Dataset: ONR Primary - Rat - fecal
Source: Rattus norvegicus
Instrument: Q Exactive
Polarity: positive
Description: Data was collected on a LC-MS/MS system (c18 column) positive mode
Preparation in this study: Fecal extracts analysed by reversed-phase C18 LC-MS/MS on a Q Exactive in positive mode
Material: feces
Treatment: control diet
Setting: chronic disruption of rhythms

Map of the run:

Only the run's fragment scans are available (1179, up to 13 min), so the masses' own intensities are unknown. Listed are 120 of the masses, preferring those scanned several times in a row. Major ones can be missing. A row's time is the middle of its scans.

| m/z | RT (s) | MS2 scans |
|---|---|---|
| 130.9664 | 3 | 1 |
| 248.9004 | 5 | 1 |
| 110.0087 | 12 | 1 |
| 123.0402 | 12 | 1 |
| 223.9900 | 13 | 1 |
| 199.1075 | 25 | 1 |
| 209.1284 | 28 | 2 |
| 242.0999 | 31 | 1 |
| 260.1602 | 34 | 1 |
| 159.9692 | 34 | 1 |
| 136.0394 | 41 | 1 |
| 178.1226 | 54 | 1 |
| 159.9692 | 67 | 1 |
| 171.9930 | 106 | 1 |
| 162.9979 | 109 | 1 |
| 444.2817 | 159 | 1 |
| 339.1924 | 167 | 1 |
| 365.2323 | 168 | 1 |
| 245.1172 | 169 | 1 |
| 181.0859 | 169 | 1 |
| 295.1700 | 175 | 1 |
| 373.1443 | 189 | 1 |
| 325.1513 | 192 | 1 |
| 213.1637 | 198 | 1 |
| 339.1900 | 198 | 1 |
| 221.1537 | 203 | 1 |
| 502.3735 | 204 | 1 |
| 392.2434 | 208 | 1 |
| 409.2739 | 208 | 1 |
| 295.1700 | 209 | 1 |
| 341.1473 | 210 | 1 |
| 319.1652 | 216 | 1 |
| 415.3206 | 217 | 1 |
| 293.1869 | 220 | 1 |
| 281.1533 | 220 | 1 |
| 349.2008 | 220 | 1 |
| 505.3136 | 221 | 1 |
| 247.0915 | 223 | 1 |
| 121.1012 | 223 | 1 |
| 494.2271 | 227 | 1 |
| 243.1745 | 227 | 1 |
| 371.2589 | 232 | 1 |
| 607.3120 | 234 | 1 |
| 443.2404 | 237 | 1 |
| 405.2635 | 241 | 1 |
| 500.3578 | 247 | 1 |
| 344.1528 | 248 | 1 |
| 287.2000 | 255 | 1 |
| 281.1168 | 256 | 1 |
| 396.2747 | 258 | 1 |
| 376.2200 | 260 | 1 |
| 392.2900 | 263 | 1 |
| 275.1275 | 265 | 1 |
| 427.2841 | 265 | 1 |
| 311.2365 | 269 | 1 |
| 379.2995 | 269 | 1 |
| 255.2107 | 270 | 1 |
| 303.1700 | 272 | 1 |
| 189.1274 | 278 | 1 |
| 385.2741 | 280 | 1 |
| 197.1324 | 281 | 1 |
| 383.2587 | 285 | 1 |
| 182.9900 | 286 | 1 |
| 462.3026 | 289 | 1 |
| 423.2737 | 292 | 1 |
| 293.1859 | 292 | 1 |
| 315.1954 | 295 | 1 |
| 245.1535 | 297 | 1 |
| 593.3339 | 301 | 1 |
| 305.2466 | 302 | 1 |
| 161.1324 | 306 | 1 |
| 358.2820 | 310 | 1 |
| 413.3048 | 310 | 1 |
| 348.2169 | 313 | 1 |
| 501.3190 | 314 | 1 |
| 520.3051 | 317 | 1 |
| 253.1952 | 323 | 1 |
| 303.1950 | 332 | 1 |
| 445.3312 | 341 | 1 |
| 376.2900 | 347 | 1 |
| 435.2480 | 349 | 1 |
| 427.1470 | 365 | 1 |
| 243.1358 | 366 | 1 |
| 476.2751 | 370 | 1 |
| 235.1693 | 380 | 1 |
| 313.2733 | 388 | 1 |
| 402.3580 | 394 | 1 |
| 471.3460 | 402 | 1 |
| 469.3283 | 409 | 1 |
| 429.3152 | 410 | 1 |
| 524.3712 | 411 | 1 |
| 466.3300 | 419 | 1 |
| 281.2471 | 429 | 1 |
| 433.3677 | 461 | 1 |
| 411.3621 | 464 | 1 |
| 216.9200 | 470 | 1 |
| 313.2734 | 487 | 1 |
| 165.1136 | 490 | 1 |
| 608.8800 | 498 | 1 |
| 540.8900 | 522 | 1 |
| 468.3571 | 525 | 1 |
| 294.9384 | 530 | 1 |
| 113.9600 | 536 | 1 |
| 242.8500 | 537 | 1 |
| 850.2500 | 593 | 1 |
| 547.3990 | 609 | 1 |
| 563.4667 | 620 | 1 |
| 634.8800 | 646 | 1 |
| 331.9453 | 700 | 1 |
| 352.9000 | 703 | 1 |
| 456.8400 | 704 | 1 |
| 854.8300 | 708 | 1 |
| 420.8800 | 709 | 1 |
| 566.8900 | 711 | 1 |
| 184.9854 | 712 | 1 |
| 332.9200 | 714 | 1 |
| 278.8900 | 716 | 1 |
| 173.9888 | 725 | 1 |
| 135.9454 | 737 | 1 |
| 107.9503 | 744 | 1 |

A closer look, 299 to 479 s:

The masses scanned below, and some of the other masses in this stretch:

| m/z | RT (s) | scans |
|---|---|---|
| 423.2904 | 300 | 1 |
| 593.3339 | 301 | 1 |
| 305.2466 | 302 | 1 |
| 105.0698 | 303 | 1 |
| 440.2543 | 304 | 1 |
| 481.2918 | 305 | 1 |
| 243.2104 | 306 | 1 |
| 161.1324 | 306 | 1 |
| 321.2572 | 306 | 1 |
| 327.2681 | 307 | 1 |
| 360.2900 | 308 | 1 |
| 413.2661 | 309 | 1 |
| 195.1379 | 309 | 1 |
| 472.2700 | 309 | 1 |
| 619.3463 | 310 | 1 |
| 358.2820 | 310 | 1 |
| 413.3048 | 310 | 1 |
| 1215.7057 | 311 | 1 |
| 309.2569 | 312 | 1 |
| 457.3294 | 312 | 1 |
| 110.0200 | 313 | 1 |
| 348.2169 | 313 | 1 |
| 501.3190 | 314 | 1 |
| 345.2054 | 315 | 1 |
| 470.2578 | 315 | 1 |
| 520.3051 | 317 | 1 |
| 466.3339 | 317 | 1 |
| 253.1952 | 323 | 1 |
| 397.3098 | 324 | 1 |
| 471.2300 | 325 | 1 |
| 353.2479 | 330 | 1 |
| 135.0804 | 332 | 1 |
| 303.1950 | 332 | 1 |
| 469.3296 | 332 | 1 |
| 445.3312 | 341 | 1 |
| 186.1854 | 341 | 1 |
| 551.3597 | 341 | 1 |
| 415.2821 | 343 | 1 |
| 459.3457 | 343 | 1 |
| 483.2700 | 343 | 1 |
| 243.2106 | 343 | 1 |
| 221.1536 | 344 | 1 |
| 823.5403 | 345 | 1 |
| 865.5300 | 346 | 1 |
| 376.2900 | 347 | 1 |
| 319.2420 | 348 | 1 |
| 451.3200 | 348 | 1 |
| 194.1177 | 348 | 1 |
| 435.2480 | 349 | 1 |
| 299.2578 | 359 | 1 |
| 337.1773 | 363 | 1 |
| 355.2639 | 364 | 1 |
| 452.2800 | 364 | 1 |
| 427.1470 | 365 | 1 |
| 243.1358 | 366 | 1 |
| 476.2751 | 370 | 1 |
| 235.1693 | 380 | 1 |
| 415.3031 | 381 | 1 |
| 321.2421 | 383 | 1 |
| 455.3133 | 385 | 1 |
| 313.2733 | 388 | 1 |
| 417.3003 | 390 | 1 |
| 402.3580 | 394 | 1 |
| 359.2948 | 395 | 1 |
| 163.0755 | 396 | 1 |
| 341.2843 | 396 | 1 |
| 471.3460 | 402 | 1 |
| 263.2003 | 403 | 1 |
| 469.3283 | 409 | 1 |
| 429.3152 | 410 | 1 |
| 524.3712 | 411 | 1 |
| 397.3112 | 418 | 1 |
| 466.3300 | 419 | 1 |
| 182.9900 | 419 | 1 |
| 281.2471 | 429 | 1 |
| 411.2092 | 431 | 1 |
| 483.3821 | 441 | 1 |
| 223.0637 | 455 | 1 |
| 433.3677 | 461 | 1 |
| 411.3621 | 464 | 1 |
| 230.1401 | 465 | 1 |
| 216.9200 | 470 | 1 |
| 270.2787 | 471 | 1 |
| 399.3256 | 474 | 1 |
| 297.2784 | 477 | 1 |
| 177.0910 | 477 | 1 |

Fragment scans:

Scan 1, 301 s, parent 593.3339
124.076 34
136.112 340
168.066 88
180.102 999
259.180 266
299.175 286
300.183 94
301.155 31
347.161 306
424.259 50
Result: [M+H]+ of C33H44N4O6; best candidate, uncertain: Urobilinogen, CCC1=C(C)C(Cc2[nH]c(Cc3[nH]c(CC4NC(=O)C(C)=C4CC)c(C)c3CCC(=O)O)c(CCC(=O)O)c2C)NC1=O. Likely class: Tetrapyrroles and derivatives.
Chance of each structure for C33H44N4O6 [M+H]+:
Urobilinogen, CCC1=C(C)C(Cc2[nH]c(Cc3[nH]c(CC4NC(=O)C(C)=C4CC)c(C)c3CCC(=O)O)c(CCC(=O)O)c2C)NC1=O: 0.61
CCC1=C(C)C(Cc2[nH]c(Cc3[nH]c(CC4NC(=O)C(CC)=C4C)c(C)c3CCC(=O)O)c(CCC(=O)O)c2C)NC1=O: 0.08
something else: 0.31
Peak formulas, by exact mass:
136.112 C9H14N+
168.066 C8H10NO3+
180.102 C10H14NO2+
259.180 C16H23N2O+
299.175 C18H23N2O2+
347.161 C18H23N2O5+
424.259 C25H34N3O3+

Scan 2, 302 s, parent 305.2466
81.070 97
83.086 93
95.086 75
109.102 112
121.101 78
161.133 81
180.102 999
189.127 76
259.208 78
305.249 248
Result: The ion is C20H33O2+. Some main peaks are unassigned, so the spectrum may be mixed.

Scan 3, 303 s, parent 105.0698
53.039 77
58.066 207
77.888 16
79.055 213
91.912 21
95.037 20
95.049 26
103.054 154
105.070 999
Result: The ion is C8H9+.

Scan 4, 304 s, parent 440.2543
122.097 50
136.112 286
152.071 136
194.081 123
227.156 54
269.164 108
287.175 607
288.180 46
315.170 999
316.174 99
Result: Best ion formula, uncertain: C25H34N3O4+. Another ion of the same compound would help confirm this.
Peak formulas, by exact mass:
122.097 C8H12N+
136.112 C9H14N+
152.071 C8H10NO2+
194.081 C10H12NO3+
227.156 C15H19N2+
269.164 C17H21N2O+
287.175 C17H23N2O2+
315.170 C18H23N2O3+

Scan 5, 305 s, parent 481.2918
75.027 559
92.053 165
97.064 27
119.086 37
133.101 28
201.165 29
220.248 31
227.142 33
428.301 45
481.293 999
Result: Low-mass fragments fit 133.101 C10H13+, 119.086 C9H11+.

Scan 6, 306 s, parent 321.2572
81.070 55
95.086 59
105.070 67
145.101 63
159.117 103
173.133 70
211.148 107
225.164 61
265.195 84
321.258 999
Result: Best ion formula, uncertain: C24H33+. This scan alone may not settle the call.
Chance of each structure for C24H36O2 [M+H-2H2O]+:
CC12CCC(O)CC1=CC(O)C1C2CCC2(C)C(C3=CCCC3)CCC12: 0.26
CC#CC(C)(O)C1CCC2C3CC=C4CC(O)CCC4(C)C3CCC21C: 0.05
CC12CCC(C3=CCCC3)CC1=CC(O)C1C2CCC2(C)C(O)CCC12: 0.05
C=CCC1(O)CC2C3CC=C4CC(O)CCC4(C)C3CCC2(C)C1=CC: 0.03
something else: 0.61
Peak formulas, by exact mass:
81.070 C6H9+
95.086 C7H11+
105.070 C8H9+
145.101 C11H13+
159.117 C12H15+
173.133 C13H17+
211.148 C16H19+
225.164 C17H21+ (C7H12 lost)
265.195 C20H25+ (C4H8 lost)
321.258 C24H33+ precursor

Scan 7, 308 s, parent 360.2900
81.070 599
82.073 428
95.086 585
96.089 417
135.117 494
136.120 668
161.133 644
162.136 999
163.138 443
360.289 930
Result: Low-mass fragments fit 161.133 C12H17+, 135.117 C10H15+, 95.086 C7H11+, 81.070 C6H9+.

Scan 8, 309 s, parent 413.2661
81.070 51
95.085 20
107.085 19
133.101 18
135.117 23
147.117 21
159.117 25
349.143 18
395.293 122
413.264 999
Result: Low-mass fragments fit 159.117 C12H15+, 147.117 C11H15+, 135.117 C10H15+, 133.101 C10H13+, 95.085 C7H11+, 81.070 C6H9+.

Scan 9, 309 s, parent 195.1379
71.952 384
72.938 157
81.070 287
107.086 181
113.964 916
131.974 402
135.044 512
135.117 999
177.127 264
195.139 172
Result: Ion C12H19O2+, likely [M+H]+ of C12H18O2; structure open.

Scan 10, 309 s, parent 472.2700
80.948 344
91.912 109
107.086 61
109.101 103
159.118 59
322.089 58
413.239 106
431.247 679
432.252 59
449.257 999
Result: Low-mass fragments fit 159.118 C12H15+, 109.101 C8H13+, 107.086 C8H11+.

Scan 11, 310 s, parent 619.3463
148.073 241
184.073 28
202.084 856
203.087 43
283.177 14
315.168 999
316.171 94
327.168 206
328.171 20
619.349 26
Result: Likely Stercobilinogen, CCC1C(=O)NC(Cc2[nH]c(Cc3[nH]c(CC4NC(=O)C(C)C4CC)c(C)c3CCC(=O)O)c(CCC(=O)O)c2C)C1C (C33H48N4O6, [M+Na]+).
Chance of each structure for C33H48N4O6 [M+Na]+:
Stercobilinogen, CCC1C(=O)NC(Cc2[nH]c(Cc3[nH]c(CC4NC(=O)C(C)C4CC)c(C)c3CCC(=O)O)c(CCC(=O)O)c2C)C1C: 0.77
something else: 0.23
Peak formulas, by exact mass:
148.073 C7H11NNaO+
202.084 C10H13NNaO2+
619.349 C33H48N4NaO6+ precursor

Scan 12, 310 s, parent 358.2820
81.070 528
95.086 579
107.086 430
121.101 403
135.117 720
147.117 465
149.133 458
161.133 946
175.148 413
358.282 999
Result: Low-mass fragments fit 161.133 C12H17+, 149.133 C11H17+, 147.117 C11H15+, 135.117 C10H15+, 121.101 C9H13+, 107.086 C8H11+, 95.086 C7H11+, 81.070 C6H9+.

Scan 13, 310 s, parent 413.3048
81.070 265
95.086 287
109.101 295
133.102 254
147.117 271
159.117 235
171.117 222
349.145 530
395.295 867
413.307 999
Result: Best ion formula, uncertain: C27H41O3+.
Chance of each structure for C27H40O3 [M+H]+:
Calcipotriol, C=C1C(=CC=C2CCCC3(C)C2CCC3C(C)C=CC(O)C2CC2)CC(O)CC1O: 0.11
something else: 0.89
Peak formulas, by exact mass:
81.070 C6H9+
95.086 C7H11+
109.101 C8H13+
133.102 C10H13+
147.117 C11H15+
159.117 C12H15+
171.117 C13H15+
395.295 C27H39O2+ (H2O lost)
413.307 C27H41O3+ precursor

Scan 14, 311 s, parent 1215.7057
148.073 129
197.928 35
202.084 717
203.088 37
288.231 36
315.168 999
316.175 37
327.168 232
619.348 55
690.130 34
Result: Comes out with scan 11, and the two masses fit one molecule, C33H48N4O6, as [M+Na]+ there and [2M+Na]+ here. That would make the ion C66H96N8NaO12+.
Peak formulas, by exact mass:
148.073 C7H11NNaO+

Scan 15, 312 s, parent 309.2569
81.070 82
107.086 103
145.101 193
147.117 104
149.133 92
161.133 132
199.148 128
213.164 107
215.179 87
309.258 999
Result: Best ion formula, uncertain: C23H33+. This scan alone may not settle the call.
Peak formulas, by exact mass:
81.070 C6H9+
107.086 C8H11+
145.101 C11H13+
147.117 C11H15+
149.133 C11H17+
161.133 C12H17+
199.148 C15H19+
213.164 C16H21+ (C7H12 lost)
215.179 C16H23+ (C7H10 lost)
309.258 C23H33+ precursor

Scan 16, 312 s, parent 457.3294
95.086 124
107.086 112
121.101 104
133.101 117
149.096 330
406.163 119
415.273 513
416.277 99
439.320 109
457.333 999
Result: Best ion formula, uncertain: C29H45O4+. This scan alone may not settle the call.
Chance of each structure for C29H44O4 [M+H]+:
CC(C)=CCCC1=C2C(CC3(C)C2CC(O)C2C4(C)CCC(O)C(C)C4CCC23C)OC1=O: 0.22
CC1(C)CC2C3=CCC4C5(C)CCC(O)C(C)(C=O)C5CCC4(C)C3(C)CC(=O)C2CC1O: 0.03
something else: 0.75
Peak formulas, by exact mass:
95.086 C7H11+
107.086 C8H11+
121.101 C9H13+
133.101 C10H13+
149.096 C10H13O+
439.320 C29H43O3+ (H2O lost)
457.333 C29H45O4+ precursor

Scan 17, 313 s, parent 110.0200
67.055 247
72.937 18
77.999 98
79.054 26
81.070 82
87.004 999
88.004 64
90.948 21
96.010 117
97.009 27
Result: No annotation.

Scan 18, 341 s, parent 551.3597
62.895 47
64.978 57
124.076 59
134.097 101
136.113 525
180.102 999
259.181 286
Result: Low-mass fragments fit 136.113 C9H14N+, 134.097 C9H12N+, 124.076 C7H10NO+. Candidate ion formulas, none certain: C32H47N4O4+ 0.10.

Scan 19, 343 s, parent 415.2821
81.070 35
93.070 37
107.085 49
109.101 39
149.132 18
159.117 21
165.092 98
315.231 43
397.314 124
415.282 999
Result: Best ion formula, uncertain: C24H40NaO4+.
Peak formulas, by exact mass:
81.070 C6H9+
93.070 C7H9+
107.085 C8H11+
109.101 C8H13+
149.132 C11H17+
159.117 C12H15+
165.092 C10H13O2+
315.231 C21H31O2+
415.282 C24H40NaO4+ precursor

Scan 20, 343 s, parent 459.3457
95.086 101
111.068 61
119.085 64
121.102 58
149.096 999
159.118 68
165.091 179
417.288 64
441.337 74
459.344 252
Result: Best ion formula, uncertain: C29H47O4+. This scan alone may not settle the call.
Chance of each structure for C29H46O4 [M+H]+:
CC(C)CCCC(C)C1CCC2C3C(=O)C=C4CC(O)(CC(=O)O)CCC4(C)C3CCC12C: 0.11
something else: 0.89
Peak formulas, by exact mass:
95.086 C7H11+
119.085 C9H11+
121.102 C9H13+
149.096 C10H13O+
159.118 C12H15+
165.091 C10H13O2+
441.337 C29H45O3+ (H2O lost)
459.344 C29H47O4+ precursor

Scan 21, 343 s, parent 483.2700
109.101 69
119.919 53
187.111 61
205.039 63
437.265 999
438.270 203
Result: Precursor loses CH2O2 to 437.265. Low-mass fragments fit 109.101 C8H13+.

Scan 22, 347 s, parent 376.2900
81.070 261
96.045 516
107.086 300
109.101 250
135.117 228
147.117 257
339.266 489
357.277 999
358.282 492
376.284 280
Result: Low-mass fragments fit 147.117 C11H15+, 135.117 C10H15+, 109.101 C8H13+, 107.086 C8H11+, 96.045 C5H6NO+, 81.070 C6H9+.

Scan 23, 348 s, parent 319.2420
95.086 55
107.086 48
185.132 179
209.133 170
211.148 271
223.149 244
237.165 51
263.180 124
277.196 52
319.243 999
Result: Best ion formula, uncertain: C24H31+.
Peak formulas, by exact mass:
95.086 C7H11+
107.086 C8H11+
185.132 C14H17+
209.133 C16H17+
211.148 C16H19+
223.149 C17H19+ (C7H12 lost)
263.180 C20H23+ (C4H8 lost)
277.196 C21H25+ (C3H6 lost)
319.243 C24H31+ precursor

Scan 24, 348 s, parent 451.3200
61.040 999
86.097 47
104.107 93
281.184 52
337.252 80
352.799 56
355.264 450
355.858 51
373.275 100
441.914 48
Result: Precursor loses C6H6 to 373.275. Low-mass fragments fit 104.107 C5H14NO+.

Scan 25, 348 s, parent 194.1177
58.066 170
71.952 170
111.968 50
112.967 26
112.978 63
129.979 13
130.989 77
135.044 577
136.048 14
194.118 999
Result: Ion C11H16NO2+, likely [M]+ of C11H16NO2; structure open.
Chance of each structure for C11H16NO2 [M]+:
(4-carboxyphenyl)methyl-trimethylazanium, C[N+](C)(C)Cc1ccc(C(=O)O)cc1: 0.48
(3-carboxyphenyl)methyl-trimethylazanium, C[N+](C)(C)Cc1cccc(C(=O)O)c1: 0.03
something else: 0.49
Peak formulas, by exact mass:
58.066 C3H8N+
135.044 C8H7O2+ (C3H9N lost)
194.118 C11H16NO2+ precursor

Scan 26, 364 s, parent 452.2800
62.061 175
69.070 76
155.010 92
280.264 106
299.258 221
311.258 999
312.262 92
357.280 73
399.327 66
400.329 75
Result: Candidate ion formulas, none certain: C28H38NO4+ 0.83. If right, neutral C28H37NO4, [M+H]+. Assuming C28H38NO4+: assigned product ions: 69.070 C5H9+, 62.061 C2H8NO+.

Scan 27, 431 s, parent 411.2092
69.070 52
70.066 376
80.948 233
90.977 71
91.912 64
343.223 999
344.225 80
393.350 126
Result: Low-mass fragments fit 70.066 C4H8N+, 69.070 C5H9+.

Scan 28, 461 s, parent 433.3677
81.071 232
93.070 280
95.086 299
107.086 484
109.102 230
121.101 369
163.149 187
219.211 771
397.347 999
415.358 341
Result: The ion is C28H49O3+.
Peak formulas, by exact mass:
81.071 C6H9+
93.070 C7H9+
95.086 C7H11+
107.086 C8H11+
109.102 C8H13+
121.101 C9H13+
163.149 C12H19+
219.211 C16H27+
397.347 C28H45O+ (2 H2O lost)
415.358 C28H47O2+ (H2O lost)

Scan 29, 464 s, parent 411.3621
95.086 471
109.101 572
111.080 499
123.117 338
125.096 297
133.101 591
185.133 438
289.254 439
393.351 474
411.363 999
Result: The ion is C29H47O+.
Peak formulas, by exact mass:
95.086 C7H11+
109.101 C8H13+
111.080 C7H11O+
123.117 C9H15+
125.096 C8H13O+
133.101 C10H13+
185.133 C14H17+
289.254 C20H33O+
393.351 C29H45+ (H2O lost)
411.363 C29H47O+ precursor

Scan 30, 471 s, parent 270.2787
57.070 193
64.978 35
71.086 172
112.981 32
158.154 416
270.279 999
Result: Ion C17H36NO+, likely [M+H]+ of C17H35NO; structure open.
Chance of each structure for C17H35NO [M+H]+:
N,N-bis(2-ethylhexyl)formamide, CCCCC(CC)CN(C=O)CC(CC)CCCC: 0.28
N,N-dioctylformamide, CCCCCCCCN(C=O)CCCCCCCC: 0.06
N-octylnonanamide, CCCCCCCCNC(=O)CCCCCCCC: 0.04
something else: 0.62
Peak formulas, by exact mass:
57.070 C4H9+
71.086 C5H11+
158.154 C9H20NO+
270.279 C17H36NO+ precursor

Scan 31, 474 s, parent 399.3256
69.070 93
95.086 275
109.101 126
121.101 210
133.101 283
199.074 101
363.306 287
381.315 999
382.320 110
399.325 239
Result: The ion is C27H43O2+.
Peak formulas, by exact mass:
69.070 C5H9+
95.086 C7H11+
109.101 C8H13+
121.101 C9H13+
133.101 C10H13+
363.306 C27H39+ (2 H2O lost)
381.315 C27H41O+ (H2O lost)
399.325 C27H43O2+ precursor

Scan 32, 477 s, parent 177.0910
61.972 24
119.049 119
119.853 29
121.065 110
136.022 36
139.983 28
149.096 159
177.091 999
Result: The ion is C11H13O2+.
Peak formulas, by exact mass:
119.049 C8H7O+ (C3H6O lost)
121.065 C8H9O+ (C3H4O lost)
149.096 C10H13O+ (CO lost)
177.091 C11H13O2+ precursor

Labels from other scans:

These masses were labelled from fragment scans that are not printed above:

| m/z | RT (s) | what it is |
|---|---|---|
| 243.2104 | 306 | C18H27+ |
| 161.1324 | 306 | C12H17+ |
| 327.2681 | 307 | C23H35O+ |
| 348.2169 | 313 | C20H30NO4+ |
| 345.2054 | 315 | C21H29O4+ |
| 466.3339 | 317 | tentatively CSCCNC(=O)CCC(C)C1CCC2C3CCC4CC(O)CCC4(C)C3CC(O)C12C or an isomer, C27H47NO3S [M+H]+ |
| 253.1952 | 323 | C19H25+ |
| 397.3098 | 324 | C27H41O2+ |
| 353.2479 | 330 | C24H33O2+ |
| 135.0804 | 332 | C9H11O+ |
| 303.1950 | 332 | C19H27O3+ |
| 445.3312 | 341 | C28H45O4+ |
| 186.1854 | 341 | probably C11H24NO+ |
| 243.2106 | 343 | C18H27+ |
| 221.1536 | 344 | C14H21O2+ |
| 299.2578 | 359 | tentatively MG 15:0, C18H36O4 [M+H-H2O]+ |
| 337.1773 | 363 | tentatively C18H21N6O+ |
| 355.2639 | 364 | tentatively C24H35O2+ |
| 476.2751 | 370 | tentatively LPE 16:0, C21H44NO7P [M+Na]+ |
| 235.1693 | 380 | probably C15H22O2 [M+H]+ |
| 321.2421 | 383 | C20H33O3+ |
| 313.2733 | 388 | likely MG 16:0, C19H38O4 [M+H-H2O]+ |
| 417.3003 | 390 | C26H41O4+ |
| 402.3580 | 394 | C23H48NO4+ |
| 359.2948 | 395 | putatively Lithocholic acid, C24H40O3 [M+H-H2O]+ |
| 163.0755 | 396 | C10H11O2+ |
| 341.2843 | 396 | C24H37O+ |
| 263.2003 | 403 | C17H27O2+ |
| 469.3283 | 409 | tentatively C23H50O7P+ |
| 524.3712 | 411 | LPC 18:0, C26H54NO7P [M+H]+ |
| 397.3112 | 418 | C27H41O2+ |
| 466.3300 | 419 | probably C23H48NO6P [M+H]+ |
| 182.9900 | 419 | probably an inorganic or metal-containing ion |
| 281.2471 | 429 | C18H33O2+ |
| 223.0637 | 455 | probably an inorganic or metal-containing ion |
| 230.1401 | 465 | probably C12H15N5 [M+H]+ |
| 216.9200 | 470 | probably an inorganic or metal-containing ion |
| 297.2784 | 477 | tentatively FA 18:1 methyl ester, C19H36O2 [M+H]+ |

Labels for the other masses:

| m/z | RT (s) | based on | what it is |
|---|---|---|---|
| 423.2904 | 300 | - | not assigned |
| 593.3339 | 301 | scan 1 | tentatively Urobilinogen, C33H44N4O6 [M+H]+ |
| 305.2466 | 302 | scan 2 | probably C20H33O2+ (the spectrum may be mixed) |
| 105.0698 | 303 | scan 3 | probably C8H9+ |
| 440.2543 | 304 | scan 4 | tentatively C25H34N3O4+ |
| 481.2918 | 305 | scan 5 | not assigned |
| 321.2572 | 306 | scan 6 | tentatively C24H33+ |
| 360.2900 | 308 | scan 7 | not assigned |
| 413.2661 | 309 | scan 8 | not assigned |
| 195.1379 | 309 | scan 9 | probably C12H18O2 [M+H]+ |
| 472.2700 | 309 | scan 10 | not assigned |
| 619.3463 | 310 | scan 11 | likely Stercobilinogen, C33H48N4O6 [M+Na]+ |
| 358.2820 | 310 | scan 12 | not assigned |
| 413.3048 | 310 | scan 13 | tentatively C27H41O3+ |
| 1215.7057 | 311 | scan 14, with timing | probably [2M+Na]+ of the molecule that gives 619.3463 (likely Stercobilinogen) |
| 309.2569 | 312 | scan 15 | tentatively C23H33+ |
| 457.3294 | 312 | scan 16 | tentatively C29H45O4+ |
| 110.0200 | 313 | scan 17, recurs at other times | not assigned (perhaps background, or a peak's tail) |
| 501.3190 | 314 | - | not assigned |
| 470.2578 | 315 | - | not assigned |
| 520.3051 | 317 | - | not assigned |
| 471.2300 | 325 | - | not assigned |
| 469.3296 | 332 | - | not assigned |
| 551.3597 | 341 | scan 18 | not assigned |
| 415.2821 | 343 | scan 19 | tentatively C24H40NaO4+ |
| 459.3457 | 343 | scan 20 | tentatively C29H47O4+ |
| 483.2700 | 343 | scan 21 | not assigned |
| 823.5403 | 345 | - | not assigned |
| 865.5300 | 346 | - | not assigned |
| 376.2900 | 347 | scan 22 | not assigned |
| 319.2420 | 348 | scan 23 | tentatively C24H31+ |
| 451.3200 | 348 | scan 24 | not assigned |
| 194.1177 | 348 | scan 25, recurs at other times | probably C11H16NO2 [M]+ (perhaps background, or a peak's tail) |
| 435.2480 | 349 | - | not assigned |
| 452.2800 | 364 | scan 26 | not assigned |
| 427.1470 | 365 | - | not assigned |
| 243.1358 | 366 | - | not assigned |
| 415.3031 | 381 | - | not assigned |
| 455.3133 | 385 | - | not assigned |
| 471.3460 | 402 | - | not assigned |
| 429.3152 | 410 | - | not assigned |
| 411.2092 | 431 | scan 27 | not assigned |
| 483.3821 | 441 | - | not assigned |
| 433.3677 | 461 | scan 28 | C28H49O3+ |
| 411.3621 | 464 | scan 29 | C29H47O+ |
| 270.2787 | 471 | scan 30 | probably C17H35NO [M+H]+ |
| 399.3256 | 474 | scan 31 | C27H43O2+ |
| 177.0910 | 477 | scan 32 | C11H13O2+ |

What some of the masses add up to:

- At 310 s, 2 masses probably come from one molecule, likely Stercobilinogen (C33H48N4O6): 619.3463 [M+Na]+ and 1215.7057 [2M+Na]+.